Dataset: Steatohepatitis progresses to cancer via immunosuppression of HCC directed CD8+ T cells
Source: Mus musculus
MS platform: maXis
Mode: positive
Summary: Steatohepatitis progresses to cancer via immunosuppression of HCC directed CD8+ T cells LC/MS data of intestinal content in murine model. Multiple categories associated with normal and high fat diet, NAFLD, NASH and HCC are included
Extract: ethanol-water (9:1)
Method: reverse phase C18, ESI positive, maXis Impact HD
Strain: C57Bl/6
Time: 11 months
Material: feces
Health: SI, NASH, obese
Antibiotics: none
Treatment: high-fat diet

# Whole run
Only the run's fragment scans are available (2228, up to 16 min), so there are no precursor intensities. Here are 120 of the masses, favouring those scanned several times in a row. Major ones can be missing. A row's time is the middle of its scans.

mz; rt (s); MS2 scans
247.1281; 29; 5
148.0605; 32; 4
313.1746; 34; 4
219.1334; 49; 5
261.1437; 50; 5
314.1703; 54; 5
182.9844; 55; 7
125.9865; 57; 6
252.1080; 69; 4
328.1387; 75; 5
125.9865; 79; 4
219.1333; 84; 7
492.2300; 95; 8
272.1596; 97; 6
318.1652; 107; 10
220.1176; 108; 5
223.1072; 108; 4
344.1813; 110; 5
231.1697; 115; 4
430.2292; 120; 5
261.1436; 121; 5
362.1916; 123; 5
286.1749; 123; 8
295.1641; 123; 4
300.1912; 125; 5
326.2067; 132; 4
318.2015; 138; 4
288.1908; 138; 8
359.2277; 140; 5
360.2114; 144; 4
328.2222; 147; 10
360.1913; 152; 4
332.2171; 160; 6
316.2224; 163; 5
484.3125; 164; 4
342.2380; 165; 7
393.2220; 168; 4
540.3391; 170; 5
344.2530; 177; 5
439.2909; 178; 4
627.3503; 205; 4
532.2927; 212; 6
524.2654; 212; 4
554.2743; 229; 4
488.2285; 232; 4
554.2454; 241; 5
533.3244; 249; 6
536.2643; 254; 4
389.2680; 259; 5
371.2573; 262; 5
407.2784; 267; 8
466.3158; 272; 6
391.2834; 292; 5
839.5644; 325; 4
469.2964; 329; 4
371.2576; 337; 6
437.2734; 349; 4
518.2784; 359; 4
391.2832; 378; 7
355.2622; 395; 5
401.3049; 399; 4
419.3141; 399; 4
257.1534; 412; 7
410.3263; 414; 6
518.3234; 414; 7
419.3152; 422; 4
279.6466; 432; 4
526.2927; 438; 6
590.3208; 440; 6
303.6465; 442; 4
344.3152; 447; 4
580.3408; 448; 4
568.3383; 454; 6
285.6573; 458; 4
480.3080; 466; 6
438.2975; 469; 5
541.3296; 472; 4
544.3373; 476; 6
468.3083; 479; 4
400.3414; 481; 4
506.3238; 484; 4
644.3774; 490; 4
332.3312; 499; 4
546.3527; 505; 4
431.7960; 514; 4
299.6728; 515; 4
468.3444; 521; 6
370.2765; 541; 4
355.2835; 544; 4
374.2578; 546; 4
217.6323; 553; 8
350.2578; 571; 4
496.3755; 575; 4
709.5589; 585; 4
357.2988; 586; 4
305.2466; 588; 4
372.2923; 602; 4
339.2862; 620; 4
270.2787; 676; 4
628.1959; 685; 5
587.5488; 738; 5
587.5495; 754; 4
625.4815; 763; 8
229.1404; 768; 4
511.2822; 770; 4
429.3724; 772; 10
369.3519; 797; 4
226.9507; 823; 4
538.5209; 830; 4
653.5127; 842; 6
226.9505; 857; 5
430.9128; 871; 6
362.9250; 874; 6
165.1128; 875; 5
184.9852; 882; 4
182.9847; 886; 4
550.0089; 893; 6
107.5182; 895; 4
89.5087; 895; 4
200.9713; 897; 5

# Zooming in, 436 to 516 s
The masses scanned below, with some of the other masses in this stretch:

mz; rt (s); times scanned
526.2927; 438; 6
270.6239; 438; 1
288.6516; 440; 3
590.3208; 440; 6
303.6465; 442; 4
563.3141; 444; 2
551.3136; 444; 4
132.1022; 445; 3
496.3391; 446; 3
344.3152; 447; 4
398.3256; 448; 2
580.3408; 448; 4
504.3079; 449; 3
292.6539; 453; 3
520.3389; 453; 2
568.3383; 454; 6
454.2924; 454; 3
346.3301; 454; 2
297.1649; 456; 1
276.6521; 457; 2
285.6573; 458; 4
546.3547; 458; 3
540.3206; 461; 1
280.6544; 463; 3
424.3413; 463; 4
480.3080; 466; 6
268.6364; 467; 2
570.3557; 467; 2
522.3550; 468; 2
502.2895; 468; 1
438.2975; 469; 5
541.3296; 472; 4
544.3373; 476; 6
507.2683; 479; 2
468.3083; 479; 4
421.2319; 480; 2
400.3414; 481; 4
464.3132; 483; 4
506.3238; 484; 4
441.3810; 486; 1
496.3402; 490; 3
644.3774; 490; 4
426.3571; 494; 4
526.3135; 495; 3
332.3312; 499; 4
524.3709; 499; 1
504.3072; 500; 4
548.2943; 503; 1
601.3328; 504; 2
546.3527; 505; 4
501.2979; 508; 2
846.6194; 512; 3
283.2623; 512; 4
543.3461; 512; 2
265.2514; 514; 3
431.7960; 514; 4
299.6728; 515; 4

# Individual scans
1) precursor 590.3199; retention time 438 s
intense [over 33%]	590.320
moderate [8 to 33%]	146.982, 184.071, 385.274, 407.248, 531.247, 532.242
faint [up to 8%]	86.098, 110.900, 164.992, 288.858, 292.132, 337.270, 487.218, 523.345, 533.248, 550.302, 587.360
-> Assigned product ions: 532.242 C26H40NNaO7P+, 531.247 C27H41NaO7P+, 385.274 C25H37O3+, 164.992 C2H7NaO5P+, 146.982 C2H5NaO4P+. Tentatively the lipid LPC 22:6 (C30H50NO7P, [M+Na]+).

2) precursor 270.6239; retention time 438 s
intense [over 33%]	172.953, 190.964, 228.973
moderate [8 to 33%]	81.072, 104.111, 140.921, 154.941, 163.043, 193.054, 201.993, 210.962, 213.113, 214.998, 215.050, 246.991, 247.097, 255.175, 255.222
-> Reads as inorganic or metal-containing ion. A better scan would help confirm this.

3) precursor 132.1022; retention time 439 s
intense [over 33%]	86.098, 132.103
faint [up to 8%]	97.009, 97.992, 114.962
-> Ion formula C6H14NO2+; adduct and structure open. A better scan would help confirm this.

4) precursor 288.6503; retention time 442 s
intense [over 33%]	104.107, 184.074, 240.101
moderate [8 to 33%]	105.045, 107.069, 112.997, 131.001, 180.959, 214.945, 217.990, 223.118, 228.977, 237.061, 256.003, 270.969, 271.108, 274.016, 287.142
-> No confident match or formula.

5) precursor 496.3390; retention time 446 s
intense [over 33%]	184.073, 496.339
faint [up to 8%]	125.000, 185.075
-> Ion formula C24H51NO7P+; adduct and structure open. Likely class: Glycerophospholipids.

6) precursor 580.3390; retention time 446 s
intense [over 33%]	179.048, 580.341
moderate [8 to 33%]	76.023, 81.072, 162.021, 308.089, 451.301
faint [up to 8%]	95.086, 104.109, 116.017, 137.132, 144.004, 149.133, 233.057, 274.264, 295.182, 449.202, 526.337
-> Peaks explained: 451.301 C25H43N2O3S+, 308.089 C13H14N3O6+, 233.057 C11H9N2O4+. Tentatively CC(C)=CCCC(C)=CCCC(C)=CCCC(C)=CCSCC(NC(=O)CCC(N)C(=O)O)C(=O)NCC(=O)O or a related isomer (C30H49N3O6S, [M+H]+). Likely class: Carboxylic acids and derivatives.

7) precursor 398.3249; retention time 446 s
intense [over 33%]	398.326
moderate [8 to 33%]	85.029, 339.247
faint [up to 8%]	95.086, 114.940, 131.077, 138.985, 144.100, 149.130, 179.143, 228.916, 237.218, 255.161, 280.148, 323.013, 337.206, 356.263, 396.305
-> Fragment formulas: 179.143 C12H19O+, 95.086 C7H11+, 85.029 C4H5O2+. Tentative composition C23H44NO4+.

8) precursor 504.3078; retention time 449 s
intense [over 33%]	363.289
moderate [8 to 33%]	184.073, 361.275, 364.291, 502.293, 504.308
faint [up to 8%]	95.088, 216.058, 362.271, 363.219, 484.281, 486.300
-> Ion formula C25H47NO7P+; adduct and structure open. Likely class: Glycerophospholipids.

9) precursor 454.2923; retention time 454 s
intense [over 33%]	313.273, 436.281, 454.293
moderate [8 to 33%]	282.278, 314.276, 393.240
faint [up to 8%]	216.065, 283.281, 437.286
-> Assigned ions: 436.281 C21H43NO6P+, 393.240 C19H38O6P+, 313.273 C19H37O3+. LPE 16:0, C21H44NO7P, [M+H]+; lysophosphatidylethanolamine by its class-specific fragments.

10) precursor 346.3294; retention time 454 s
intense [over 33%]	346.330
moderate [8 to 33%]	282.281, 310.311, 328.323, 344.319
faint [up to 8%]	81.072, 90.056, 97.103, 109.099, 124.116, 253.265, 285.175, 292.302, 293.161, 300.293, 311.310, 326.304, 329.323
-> Tentative composition C20H44NO3+. A better scan would help confirm this.

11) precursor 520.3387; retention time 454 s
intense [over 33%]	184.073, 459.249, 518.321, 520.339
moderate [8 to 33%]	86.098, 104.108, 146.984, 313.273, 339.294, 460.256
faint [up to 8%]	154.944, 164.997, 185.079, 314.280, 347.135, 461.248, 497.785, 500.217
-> Ion formula C26H51NO7P+; adduct and structure open. A better scan would help confirm this.

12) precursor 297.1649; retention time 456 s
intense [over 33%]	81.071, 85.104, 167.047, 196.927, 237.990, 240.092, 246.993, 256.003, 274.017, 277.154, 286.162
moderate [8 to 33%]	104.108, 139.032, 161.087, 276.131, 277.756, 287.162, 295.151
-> Unassigned.

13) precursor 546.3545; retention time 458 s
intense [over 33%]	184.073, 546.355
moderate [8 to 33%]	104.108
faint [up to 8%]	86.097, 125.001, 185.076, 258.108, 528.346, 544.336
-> Assigned ions: 184.073 C5H15NO4P+, 104.108 C5H14NO+. [M+H]+ of LPC 20:3, C28H52NO7P (rule-based lipid annotation).

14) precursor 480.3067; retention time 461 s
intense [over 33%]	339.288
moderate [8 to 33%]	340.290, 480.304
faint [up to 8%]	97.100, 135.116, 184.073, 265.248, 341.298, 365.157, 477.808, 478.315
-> Fragments are those of a lysophosphatidylethanolamine. Mass fits LPE 18:1, C23H46NO7P, as [M+H]+. The chain is known only by its carbons and double bonds.

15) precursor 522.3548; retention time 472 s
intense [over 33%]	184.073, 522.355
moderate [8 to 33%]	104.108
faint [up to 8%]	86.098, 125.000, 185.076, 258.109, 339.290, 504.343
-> Assigned ions: 184.073 C5H15NO4P+, 125.000 C2H6O4P+, 104.108 C5H14NO+. lysophosphatidylcholine; LPC 18:1; C26H52NO7P; [M+H]+. Double-bond position and branching are not determined.

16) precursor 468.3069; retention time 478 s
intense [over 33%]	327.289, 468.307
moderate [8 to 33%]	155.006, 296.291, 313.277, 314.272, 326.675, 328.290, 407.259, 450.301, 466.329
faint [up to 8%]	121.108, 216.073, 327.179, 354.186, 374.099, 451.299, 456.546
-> [M+H]+ of LPE 17:0, C22H46NO7P (rule-based lipid annotation).

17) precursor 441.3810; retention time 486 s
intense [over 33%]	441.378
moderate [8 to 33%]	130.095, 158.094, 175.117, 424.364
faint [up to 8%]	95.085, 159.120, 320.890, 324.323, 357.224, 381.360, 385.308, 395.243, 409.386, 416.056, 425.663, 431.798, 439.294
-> Tentative composition C24H49N4O3+. A better scan would help confirm this.

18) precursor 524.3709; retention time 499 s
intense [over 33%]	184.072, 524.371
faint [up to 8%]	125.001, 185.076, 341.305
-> Fragment formulas: 341.305 C21H41O3+, 125.001 C2H6O4P+. Ion formula C26H55NO7P+; adduct and structure open. Likely class: Glycerophospholipids.

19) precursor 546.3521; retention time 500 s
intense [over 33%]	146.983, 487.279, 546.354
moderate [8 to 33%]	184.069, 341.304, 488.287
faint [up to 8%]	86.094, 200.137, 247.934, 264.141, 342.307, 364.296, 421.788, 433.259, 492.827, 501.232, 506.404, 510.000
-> Fragment formulas: 487.279 C23H45NaO7P+, 146.983 C2H5NaO4P+. Tentatively the lipid LPC 18:0 (C26H54NO7P, [M+Na]+).

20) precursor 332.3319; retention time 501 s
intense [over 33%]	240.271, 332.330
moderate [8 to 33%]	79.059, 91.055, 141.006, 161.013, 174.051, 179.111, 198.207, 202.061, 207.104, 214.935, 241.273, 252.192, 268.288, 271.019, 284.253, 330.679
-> Ion formula C23H42N+; adduct and structure open. A better scan would help confirm this. Some main peaks are unassigned, so the spectrum may be mixed.

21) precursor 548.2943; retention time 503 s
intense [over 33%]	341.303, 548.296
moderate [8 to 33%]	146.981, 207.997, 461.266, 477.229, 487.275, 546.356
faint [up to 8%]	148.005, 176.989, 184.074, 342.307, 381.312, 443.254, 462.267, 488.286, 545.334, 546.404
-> Peaks explained: 443.254 C21H41NaO6P+, 381.312 C20H46O4P+. Ion formula C24H48NNaO9P+; adduct and structure open.

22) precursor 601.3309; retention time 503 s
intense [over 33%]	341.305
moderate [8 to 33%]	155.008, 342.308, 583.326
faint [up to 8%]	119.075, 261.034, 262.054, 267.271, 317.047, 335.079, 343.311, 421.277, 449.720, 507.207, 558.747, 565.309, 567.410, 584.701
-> Tentatively the lipid LPI 18:0 (C27H53O12P, [M+H]+). A better scan would help confirm this.

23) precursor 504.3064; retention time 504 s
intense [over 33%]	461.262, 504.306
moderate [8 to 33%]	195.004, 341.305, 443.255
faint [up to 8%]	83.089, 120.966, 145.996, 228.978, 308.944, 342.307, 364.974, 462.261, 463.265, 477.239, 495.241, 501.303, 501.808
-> Ion formula C23H48NNaO7P+; adduct and structure open. A better scan would help confirm this.

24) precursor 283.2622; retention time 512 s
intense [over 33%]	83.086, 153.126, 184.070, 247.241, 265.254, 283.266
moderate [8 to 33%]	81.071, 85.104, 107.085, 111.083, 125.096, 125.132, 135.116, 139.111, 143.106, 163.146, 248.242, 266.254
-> Mass differences fit H2O to 265.254, 2 H2O to 247.241. Fragments with one fitting formula: 125.132 C9H17+, 83.086 C6H11+, 81.071 C6H9+.

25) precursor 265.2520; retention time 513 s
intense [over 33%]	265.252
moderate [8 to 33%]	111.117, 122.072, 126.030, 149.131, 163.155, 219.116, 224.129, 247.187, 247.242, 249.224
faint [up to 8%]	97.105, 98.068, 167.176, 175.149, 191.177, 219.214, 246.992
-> Fragments: 247.242 C18H31+, 111.117 C8H15+. Ion formula C18H33O+; adduct and structure open.

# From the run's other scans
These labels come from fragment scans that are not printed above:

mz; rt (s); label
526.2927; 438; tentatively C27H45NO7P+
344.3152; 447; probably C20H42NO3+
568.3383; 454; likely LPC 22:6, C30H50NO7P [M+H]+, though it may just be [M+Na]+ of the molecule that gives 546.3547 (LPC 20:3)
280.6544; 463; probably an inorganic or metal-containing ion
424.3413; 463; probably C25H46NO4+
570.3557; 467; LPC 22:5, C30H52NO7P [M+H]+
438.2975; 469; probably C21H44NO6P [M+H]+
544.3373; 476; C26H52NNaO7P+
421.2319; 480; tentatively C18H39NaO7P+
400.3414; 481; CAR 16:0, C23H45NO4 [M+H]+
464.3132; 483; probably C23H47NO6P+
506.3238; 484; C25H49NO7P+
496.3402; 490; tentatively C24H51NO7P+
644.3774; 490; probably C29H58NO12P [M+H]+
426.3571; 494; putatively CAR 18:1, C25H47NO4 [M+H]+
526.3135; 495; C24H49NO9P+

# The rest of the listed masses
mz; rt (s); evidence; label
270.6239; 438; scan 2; probably an inorganic or metal-containing ion
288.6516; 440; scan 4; unknown
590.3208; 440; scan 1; tentatively LPC 22:6, C30H50NO7P [M+Na]+
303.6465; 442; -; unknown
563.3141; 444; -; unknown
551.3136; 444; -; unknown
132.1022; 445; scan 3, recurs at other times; probably C6H14NO2+ (perhaps background, or a peak's tail)
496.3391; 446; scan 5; C24H51NO7P+
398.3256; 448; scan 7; tentatively C23H44NO4+
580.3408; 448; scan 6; tentatively CC(C)=CCCC(C)=CCCC(C)=CCCC(C)=CCSCC(NC(=O)CCC(N)C(=O)O)C(=O)NCC(=O)O or an isomer, C30H49N3O6S [M+H]+
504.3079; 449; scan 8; C25H47NO7P+
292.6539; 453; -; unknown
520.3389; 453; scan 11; probably C26H51NO7P+
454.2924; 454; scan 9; LPE 16:0, C21H44NO7P [M+H]+
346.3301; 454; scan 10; tentatively C20H44NO3+
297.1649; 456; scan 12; unknown
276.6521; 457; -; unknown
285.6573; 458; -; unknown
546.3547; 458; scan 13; LPC 20:3, C28H52NO7P [M+H]+
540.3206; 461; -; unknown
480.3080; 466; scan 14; LPE 18:1, C23H46NO7P [M+H]+
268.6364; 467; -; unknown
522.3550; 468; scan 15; LPC 18:1, C26H52NO7P [M+H]+
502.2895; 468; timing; probably [M+Na]+ of the molecule that gives 480.3080 (LPE 18:1)
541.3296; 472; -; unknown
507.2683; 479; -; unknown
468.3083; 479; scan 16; LPE 17:0, C22H46NO7P [M+H]+
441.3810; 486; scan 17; tentatively C24H49N4O3+
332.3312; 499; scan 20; probably C23H42N+ (the spectrum may be mixed)
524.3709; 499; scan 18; C26H55NO7P+
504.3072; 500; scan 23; probably C23H48NNaO7P+
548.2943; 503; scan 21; probably C24H48NNaO9P+
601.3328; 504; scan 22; tentatively LPI 18:0, C27H53O12P [M+H]+
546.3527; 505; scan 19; tentatively LPC 18:0, C26H54NO7P [M+Na]+
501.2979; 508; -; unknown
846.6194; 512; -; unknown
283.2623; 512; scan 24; unknown
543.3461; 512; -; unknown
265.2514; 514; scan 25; probably C18H33O+
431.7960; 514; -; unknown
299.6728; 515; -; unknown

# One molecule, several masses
- At 466 s, 2 masses probably come from one molecule, LPE 18:1 (C23H46NO7P): 480.3080 [M+H]+ and 502.2895 [M+Na]+.